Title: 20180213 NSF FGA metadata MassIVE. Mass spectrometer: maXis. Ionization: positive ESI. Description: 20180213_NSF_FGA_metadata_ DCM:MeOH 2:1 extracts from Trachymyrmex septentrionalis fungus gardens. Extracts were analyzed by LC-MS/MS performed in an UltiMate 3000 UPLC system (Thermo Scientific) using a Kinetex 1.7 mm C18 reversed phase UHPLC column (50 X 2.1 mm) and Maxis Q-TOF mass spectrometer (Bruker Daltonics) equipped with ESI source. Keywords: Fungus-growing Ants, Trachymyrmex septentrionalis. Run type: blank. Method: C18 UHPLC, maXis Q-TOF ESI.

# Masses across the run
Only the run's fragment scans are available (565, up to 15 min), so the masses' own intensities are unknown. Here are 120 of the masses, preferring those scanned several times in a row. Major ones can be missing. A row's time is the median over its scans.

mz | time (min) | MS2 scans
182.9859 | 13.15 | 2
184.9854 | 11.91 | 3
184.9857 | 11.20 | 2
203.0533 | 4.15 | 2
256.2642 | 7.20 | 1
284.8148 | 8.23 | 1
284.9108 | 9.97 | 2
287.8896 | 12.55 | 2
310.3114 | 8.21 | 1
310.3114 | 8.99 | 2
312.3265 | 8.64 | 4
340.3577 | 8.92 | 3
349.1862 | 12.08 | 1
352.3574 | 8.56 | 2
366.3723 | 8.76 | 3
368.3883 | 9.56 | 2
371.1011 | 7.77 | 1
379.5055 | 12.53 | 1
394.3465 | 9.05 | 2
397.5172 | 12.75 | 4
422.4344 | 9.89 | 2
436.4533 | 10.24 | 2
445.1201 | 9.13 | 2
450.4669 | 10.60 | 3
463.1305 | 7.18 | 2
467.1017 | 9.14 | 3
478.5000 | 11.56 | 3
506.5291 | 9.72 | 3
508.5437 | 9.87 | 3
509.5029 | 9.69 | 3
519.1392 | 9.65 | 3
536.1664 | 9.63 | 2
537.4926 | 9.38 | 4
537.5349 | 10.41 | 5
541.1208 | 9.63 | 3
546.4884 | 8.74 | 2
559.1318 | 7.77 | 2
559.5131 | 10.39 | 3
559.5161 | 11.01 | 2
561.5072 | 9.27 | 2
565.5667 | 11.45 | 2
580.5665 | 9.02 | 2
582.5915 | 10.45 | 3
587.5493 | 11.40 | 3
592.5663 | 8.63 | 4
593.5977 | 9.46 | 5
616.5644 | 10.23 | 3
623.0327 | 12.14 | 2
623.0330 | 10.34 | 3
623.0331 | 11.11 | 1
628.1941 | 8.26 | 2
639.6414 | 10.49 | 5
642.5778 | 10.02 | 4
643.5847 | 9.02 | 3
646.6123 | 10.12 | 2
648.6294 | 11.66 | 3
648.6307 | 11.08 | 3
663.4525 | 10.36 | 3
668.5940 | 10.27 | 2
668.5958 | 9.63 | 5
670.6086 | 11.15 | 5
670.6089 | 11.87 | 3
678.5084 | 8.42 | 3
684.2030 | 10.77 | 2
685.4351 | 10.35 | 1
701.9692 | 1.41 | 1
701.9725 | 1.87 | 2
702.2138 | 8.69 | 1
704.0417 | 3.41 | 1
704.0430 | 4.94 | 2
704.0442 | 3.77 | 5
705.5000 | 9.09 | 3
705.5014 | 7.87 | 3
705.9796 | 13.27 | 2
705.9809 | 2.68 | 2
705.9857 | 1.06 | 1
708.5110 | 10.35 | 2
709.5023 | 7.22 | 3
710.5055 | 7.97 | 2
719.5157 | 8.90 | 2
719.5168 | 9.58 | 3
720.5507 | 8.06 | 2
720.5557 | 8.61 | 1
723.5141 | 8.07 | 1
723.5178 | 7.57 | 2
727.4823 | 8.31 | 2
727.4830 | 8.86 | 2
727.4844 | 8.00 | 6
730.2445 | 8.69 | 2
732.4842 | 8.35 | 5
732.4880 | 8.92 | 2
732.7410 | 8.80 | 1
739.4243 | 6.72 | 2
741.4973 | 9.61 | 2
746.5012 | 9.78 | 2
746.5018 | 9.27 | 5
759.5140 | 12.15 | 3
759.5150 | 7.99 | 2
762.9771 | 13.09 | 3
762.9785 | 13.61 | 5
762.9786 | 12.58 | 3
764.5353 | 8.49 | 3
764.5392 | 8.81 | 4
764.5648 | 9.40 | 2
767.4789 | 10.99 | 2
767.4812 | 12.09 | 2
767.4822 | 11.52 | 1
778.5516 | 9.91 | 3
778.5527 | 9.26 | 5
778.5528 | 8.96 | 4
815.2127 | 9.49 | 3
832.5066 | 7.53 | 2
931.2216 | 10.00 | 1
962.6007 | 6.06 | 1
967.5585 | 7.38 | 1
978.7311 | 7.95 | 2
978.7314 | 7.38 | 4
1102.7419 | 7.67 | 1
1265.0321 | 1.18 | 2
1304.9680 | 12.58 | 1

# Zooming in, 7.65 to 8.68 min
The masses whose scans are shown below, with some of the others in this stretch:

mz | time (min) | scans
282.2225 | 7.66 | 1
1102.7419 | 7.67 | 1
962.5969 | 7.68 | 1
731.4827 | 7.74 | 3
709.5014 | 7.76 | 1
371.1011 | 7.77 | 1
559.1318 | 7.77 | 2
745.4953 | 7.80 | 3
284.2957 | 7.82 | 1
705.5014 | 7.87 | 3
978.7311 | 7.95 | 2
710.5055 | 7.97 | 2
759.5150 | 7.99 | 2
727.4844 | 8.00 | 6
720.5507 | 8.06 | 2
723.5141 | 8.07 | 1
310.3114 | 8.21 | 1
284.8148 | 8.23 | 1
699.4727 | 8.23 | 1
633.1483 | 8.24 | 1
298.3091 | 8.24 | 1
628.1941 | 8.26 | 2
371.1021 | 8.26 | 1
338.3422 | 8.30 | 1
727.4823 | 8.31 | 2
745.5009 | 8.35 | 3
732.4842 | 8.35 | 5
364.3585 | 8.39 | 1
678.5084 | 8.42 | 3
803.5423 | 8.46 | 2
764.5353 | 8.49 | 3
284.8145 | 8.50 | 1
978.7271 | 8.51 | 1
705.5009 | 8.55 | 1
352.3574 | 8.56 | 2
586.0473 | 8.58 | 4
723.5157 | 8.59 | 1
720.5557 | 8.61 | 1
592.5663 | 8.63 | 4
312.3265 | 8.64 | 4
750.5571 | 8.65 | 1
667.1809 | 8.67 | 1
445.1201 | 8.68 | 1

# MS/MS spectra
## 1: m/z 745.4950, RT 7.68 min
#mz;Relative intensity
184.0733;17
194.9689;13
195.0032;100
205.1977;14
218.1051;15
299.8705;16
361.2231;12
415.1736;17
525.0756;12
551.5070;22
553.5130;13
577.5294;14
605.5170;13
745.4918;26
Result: Tentative composition C38H75NaO10P+.
Annotated peaks:
- 745.4918: C38H75NaO10P+ precursor
- 577.5294: C34H74O4P+
- 415.1736: C16H32O10P+
- 194.9689: C4H4O7P+

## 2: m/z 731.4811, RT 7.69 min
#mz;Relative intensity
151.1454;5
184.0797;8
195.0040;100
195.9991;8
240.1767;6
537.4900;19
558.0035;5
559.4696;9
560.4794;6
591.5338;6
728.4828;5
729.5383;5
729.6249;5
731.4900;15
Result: Ion C37H73NaO10P+, likely [M+Na]+ of C37H73O10P; structure open. (p = 0.74).
Annotated peaks:
- 731.4900: C37H73NaO10P+ precursor
- 591.5338: C36H72NaO4+
- 537.4900: C34H65O4+

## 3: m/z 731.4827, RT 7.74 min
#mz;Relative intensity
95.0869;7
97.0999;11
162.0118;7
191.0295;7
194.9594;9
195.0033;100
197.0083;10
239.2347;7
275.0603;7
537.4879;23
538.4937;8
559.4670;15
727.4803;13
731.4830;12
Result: Tentative composition C37H73NaO10P+.
Annotated peaks:
- 731.4830: C37H73NaO10P+ precursor
- 239.2347: C16H31O+
- 97.0999: C7H13+

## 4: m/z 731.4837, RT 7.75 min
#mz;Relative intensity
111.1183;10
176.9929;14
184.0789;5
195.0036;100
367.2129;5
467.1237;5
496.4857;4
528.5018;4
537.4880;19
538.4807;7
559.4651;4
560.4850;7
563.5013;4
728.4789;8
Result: Tentative composition C37H73NaO10P+.

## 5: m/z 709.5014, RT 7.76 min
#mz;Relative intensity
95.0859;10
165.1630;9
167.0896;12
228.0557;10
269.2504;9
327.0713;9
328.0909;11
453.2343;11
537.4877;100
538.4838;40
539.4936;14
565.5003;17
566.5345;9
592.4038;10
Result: Ion C37H74O10P+, likely [M+H]+ of C37H73O10P; structure open. (p = 0.74).
Annotated peaks:
- 537.4877: C34H65O4+
- 167.0896: C6H15O5+
- 165.1630: C12H21+
- 95.0859: C7H11+

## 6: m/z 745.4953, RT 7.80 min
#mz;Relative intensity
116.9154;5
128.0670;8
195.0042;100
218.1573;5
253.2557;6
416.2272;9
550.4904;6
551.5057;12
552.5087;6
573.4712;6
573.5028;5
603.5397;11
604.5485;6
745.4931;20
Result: Ion C38H75NaO10P+, likely [M+Na]+ of C38H75O10P; structure open. (p = 0.90).
Annotated peaks:
- 745.4931: C38H75NaO10P+ precursor
- 551.5057: C35H67O4+

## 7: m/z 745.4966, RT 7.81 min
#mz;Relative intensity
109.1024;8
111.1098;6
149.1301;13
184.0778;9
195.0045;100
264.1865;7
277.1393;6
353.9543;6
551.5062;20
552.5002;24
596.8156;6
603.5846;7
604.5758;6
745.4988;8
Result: Tentative composition C38H75NaO10P+.
Annotated peaks:
- 745.4988: C38H75NaO10P+ precursor
- 551.5062: C35H67O4+

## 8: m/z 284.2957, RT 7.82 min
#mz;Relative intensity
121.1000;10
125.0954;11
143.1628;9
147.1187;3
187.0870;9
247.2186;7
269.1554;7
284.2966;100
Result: Tentative composition C18H38NO+.

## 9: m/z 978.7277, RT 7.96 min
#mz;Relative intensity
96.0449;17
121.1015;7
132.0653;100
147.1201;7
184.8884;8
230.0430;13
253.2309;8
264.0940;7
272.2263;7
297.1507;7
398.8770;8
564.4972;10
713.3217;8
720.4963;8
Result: Small ions: 132.0653 C5H10NO3+, 121.1015 C9H13+, 96.0449 C5H6NO+. No confident formula. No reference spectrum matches.

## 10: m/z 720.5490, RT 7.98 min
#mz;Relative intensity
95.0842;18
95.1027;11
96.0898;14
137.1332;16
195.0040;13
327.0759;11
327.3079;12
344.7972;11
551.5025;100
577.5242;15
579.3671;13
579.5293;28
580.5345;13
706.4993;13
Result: Tentative composition C39H79NO8P+. (p = 0.61).
Annotated peaks:
- 579.5293: C37H71O4+
- 551.5025: C35H67O4+
- 195.0040: C5H8O6P+
- 137.1332: C10H17+
- 95.0842: C7H11+

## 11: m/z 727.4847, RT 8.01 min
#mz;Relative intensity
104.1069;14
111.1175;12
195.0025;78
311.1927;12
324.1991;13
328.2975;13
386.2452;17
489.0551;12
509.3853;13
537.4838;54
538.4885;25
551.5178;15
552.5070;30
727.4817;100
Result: Small ions: 111.1175 C8H15+, 104.1069 C5H14NO+. Often a marker: 104.1069 (choline); isomers are possible. No confident formula. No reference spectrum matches.

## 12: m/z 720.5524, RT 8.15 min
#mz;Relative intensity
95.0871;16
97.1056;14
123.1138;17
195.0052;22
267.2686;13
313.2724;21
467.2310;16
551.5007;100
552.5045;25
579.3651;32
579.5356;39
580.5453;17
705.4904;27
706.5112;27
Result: Lipid: PE 34:0 (C39H78NO8P, [M+H]+).
Annotated peaks:
- 579.5356: C37H71O4+
- 551.5007: C35H67O4+
- 313.2724: C19H37O3+
- 267.2686: C18H35O+
- 195.0052: C5H8O6P+

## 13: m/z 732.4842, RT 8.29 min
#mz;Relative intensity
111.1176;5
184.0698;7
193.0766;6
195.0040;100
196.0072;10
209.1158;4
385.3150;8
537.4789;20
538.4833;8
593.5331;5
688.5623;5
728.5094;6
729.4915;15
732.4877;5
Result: Tentative composition C38H71NO10P+. A better scan would help confirm this. (p = 0.72).
Annotated peaks:
- 732.4877: C38H71NO10P+ precursor
- 209.1158: C12H17O3+
- 195.0040: C5H8O6P+
- 111.1176: C8H15+

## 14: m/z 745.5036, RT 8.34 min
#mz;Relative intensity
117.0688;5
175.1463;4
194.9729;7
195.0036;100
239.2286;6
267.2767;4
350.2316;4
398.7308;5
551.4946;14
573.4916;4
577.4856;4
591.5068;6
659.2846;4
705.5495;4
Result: Tentative composition C38H75NaO10P+.
Annotated peaks:
- 591.5068: C34H72O5P+
- 577.4856: C36H65O5+
- 117.0688: C9H9+

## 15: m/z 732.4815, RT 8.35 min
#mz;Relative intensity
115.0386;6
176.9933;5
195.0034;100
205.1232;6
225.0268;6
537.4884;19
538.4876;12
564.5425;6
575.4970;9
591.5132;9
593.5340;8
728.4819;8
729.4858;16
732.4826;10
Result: Tentative composition C38H71NO10P+. A better scan would help confirm this. (p = 0.71).
Annotated peaks:
- 732.4826: C38H71NO10P+ precursor
- 537.4884: C34H65O4+
- 205.1232: C13H17O2+
- 195.0034: C5H8O6P+
- 176.9933: C5H6O5P+
- 115.0386: C5H7O3+

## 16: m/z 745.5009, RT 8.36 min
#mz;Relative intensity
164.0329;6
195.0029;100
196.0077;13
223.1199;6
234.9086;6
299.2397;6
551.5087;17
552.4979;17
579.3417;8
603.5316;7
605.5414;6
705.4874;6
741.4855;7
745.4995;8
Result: Ion C38H75NaO10P+, likely [M+Na]+ of C38H75O10P; structure open. (p = 0.90). Class: Glycerophospholipids.
Annotated peaks:
- 745.4995: C38H75NaO10P+ precursor
- 603.5316: C37H72NaO4+
- 195.0029: C3H9NaO6P+

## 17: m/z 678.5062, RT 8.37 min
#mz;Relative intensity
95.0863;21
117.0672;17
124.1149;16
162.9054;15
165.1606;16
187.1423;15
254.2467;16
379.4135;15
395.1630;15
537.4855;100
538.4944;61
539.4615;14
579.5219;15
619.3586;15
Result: [M+H]+ of PE 31:0, C36H72NO8P (rule-based lipid annotation).
Annotated peaks:
- 537.4855: C34H65O4+
- 254.2467: C16H32NO+
- 95.0863: C7H11+

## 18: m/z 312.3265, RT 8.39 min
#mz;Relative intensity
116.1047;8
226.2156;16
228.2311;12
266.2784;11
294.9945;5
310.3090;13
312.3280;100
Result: Tentative composition C20H42NO+.

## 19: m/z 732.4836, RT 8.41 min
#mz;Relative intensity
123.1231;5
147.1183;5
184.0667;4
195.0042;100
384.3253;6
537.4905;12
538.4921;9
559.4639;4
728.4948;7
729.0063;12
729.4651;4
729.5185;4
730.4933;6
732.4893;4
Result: Tentative composition C38H71NO10P+. A better scan would help confirm this. (p = 0.57).
Annotated peaks:
- 384.3253: C26H42NO+
- 195.0042: C5H8O6P+

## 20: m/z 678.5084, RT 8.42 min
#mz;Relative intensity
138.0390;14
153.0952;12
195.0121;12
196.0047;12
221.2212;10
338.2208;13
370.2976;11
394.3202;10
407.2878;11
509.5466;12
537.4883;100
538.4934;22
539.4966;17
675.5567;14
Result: phosphatidylethanolamine; PE 31:0; C36H72NO8P; [M+H]+.
Annotated peaks:
- 537.4883: C34H65O4+
- 138.0390: C3H8NO5+

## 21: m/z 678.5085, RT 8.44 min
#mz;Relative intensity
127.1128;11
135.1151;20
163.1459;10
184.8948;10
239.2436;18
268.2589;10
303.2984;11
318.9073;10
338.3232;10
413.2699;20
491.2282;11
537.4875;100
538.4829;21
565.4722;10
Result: Lipid: PE 31:0 (C36H72NO8P, [M+H]+).
Annotated peaks:
- 565.4722: C35H66O3P+
- 538.4829: C33H64NO4+
- 537.4875: C34H65O4+
- 127.1128: C8H15O+

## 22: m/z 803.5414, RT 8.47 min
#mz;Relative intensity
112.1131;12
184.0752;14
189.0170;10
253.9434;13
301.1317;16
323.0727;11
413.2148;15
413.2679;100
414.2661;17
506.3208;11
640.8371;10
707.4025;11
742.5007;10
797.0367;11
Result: Tentative composition C48H76NaO8+. (p = 0.60)

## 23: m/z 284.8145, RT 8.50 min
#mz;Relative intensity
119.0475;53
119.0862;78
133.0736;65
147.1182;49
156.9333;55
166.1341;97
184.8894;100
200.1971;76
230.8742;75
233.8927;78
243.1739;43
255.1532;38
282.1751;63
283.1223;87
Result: No confident formula. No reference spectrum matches.

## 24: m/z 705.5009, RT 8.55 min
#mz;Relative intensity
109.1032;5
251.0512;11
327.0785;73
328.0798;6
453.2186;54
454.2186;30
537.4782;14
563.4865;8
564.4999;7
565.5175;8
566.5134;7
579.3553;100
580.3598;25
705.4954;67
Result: Tentative composition C45H70O4P+. (p = 0.64).
Annotated peaks:
- 705.4954: C45H70O4P+ precursor
- 579.3553: C36H52O4P+
- 453.2186: C27H34O4P+

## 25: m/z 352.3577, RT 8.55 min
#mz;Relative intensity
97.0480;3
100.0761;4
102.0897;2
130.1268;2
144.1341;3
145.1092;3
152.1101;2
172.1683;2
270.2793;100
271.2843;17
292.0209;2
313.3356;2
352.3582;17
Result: Ion C23H46NO+, likely [M+H]+ of C23H45NO; structure open. (p = 0.90).
Candidates for C23H45NO [M+H]+, with the chance of each:
- N-cyclohexylheptadecanamide, CCCCCCCCCCCCCCCCC(=O)NC1CCCCC1: 0.25
- CCCCCCCCCCCCCCCC(=O)N(C)C1CCCCC1 (in silico): 0.04
- none of these: 0.71
Annotated peaks:
- 352.3582: C23H46NO+ precursor
- 270.2793: C17H36NO+ (loss of C6H10)

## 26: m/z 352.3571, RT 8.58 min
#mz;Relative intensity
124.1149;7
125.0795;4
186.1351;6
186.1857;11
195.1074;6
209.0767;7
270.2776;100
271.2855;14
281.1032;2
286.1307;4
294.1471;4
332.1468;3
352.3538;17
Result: Ion C23H46NO+, likely [M+H]+ of C23H45NO; structure open. (p = 0.88).
Candidates for C23H45NO [M+H]+, with the chance of each:
- N-cyclohexylheptadecanamide, CCCCCCCCCCCCCCCCC(=O)NC1CCCCC1: 0.25
- CCCCCCCCCCCCCCCC(=O)N(C)C1CCCCC1 (in silico): 0.04
- none of these: 0.71
Annotated peaks:
- 352.3538: C23H46NO+ precursor
- 270.2776: C17H36NO+ (loss of C6H10)
- 186.1857: C11H24NO+

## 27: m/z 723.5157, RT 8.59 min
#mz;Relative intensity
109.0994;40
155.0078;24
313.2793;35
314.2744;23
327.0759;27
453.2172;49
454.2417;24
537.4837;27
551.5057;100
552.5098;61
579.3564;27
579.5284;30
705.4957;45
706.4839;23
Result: Tentative composition C38H76O10P+.

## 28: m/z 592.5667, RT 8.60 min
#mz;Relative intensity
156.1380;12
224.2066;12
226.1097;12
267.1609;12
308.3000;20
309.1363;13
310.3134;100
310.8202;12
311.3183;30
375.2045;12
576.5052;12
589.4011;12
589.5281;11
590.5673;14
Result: Tentative composition C38H74NO3+.

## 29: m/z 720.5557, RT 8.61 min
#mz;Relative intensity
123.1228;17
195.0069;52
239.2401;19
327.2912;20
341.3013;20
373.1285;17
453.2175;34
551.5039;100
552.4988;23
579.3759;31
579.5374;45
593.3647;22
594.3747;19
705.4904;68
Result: Lipid: PE 34:0 (C39H78NO8P, [M+H]+).
Annotated peaks:
- 579.5374: C37H71O4+
- 552.4988: C34H66NO4+
- 551.5039: C35H67O4+

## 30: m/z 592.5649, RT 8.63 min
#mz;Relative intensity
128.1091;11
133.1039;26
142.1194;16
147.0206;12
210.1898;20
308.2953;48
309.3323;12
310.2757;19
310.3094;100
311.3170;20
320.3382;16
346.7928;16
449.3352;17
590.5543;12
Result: Tentative composition C38H74NO3+. (p = 0.81).
Candidates for C38H73NO3 [M+H]+, with the chance of each:
- 2-(octadecanoylamino)ethyl (Z)-octadec-9-enoate, CCCCCCCCC=CCCCCCCCC(=O)OCCNC(=O)CCCCCCCCCCCCCCCCC: 0.10
- none of these: 0.90
Annotated peaks:
- 310.3094: C20H40NO+
- 310.2757: C19H36NO2+
- 308.2953: C20H38NO+

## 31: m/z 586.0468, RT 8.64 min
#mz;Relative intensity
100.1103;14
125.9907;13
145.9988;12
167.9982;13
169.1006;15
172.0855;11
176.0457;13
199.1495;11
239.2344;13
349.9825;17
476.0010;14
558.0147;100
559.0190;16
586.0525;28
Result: Losses from the precursor: C2H4 to 558.0147. No confident formula. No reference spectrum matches.

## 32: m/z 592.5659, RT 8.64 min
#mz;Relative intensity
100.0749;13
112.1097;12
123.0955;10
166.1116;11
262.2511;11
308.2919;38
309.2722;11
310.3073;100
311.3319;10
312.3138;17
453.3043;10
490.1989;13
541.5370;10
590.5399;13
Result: Tentative composition C38H74NO3+. (p = 0.79).
Candidates for C38H73NO3 [M+H]+, with the chance of each:
- 2-(octadecanoylamino)ethyl (Z)-octadec-9-enoate, CCCCCCCCC=CCCCCCCCC(=O)OCCNC(=O)CCCCCCCCCCCCCCCCC: 0.10
- none of these: 0.90
Annotated peaks:
- 311.3319: C21H43O+
- 310.3073: C20H40NO+
- 308.2919: C20H38NO+
- 262.2511: C18H32N+
- 100.0749: C5H10NO+

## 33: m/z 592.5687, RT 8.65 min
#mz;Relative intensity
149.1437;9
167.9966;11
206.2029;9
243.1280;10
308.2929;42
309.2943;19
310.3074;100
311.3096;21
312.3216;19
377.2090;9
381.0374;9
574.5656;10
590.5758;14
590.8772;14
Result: Tentative composition C38H74NO3+. (p = 0.57).
Annotated peaks:
- 310.3074: C20H40NO+
- 308.2929: C20H38NO+

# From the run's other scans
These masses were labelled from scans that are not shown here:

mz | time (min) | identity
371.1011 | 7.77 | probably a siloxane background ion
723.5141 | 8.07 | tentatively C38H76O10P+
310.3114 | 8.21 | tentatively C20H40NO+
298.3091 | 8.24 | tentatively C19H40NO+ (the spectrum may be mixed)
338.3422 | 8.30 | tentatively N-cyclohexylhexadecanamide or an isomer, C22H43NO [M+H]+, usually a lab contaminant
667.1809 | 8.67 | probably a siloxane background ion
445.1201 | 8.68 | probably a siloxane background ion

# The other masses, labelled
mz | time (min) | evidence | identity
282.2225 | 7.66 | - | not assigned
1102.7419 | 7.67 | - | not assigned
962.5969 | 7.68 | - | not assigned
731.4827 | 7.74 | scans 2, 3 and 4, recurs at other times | probably C37H73O10P [M+Na]+ (perhaps background, or a peak's tail)
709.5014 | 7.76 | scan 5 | probably C37H73O10P [M+H]+
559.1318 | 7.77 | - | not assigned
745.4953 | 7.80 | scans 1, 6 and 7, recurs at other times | probably C38H75O10P [M+Na]+ (perhaps background, or a peak's tail)
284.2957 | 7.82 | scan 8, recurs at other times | tentatively C18H38NO+ (perhaps background, or a peak's tail)
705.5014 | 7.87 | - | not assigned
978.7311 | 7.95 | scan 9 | not assigned
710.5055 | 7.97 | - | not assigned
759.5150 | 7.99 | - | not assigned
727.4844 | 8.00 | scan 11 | not assigned
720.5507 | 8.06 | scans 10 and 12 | PE 34:0, C39H78NO8P [M+H]+
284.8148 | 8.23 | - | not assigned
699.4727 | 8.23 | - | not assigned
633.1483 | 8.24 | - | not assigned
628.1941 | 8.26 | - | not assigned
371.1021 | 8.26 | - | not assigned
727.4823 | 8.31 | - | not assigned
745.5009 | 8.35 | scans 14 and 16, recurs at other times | probably C38H75O10P [M+Na]+ (perhaps background, or a peak's tail)
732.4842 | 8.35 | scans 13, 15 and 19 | tentatively C38H71NO10P+
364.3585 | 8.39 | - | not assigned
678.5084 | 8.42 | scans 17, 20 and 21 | PE 31:0, C36H72NO8P [M+H]+
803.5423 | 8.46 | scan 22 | tentatively C48H76NaO8+
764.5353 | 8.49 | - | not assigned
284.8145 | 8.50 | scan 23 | not assigned
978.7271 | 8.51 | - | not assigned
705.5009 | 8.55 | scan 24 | tentatively C45H70O4P+
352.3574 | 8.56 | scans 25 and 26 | probably C23H45NO [M+H]+
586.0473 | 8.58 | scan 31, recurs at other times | not assigned (perhaps background, or a peak's tail)
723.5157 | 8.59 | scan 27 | tentatively C38H76O10P+
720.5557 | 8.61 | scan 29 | PE 34:0, C39H78NO8P [M+H]+
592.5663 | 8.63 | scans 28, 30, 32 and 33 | tentatively C38H74NO3+
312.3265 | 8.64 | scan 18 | tentatively C20H42NO+
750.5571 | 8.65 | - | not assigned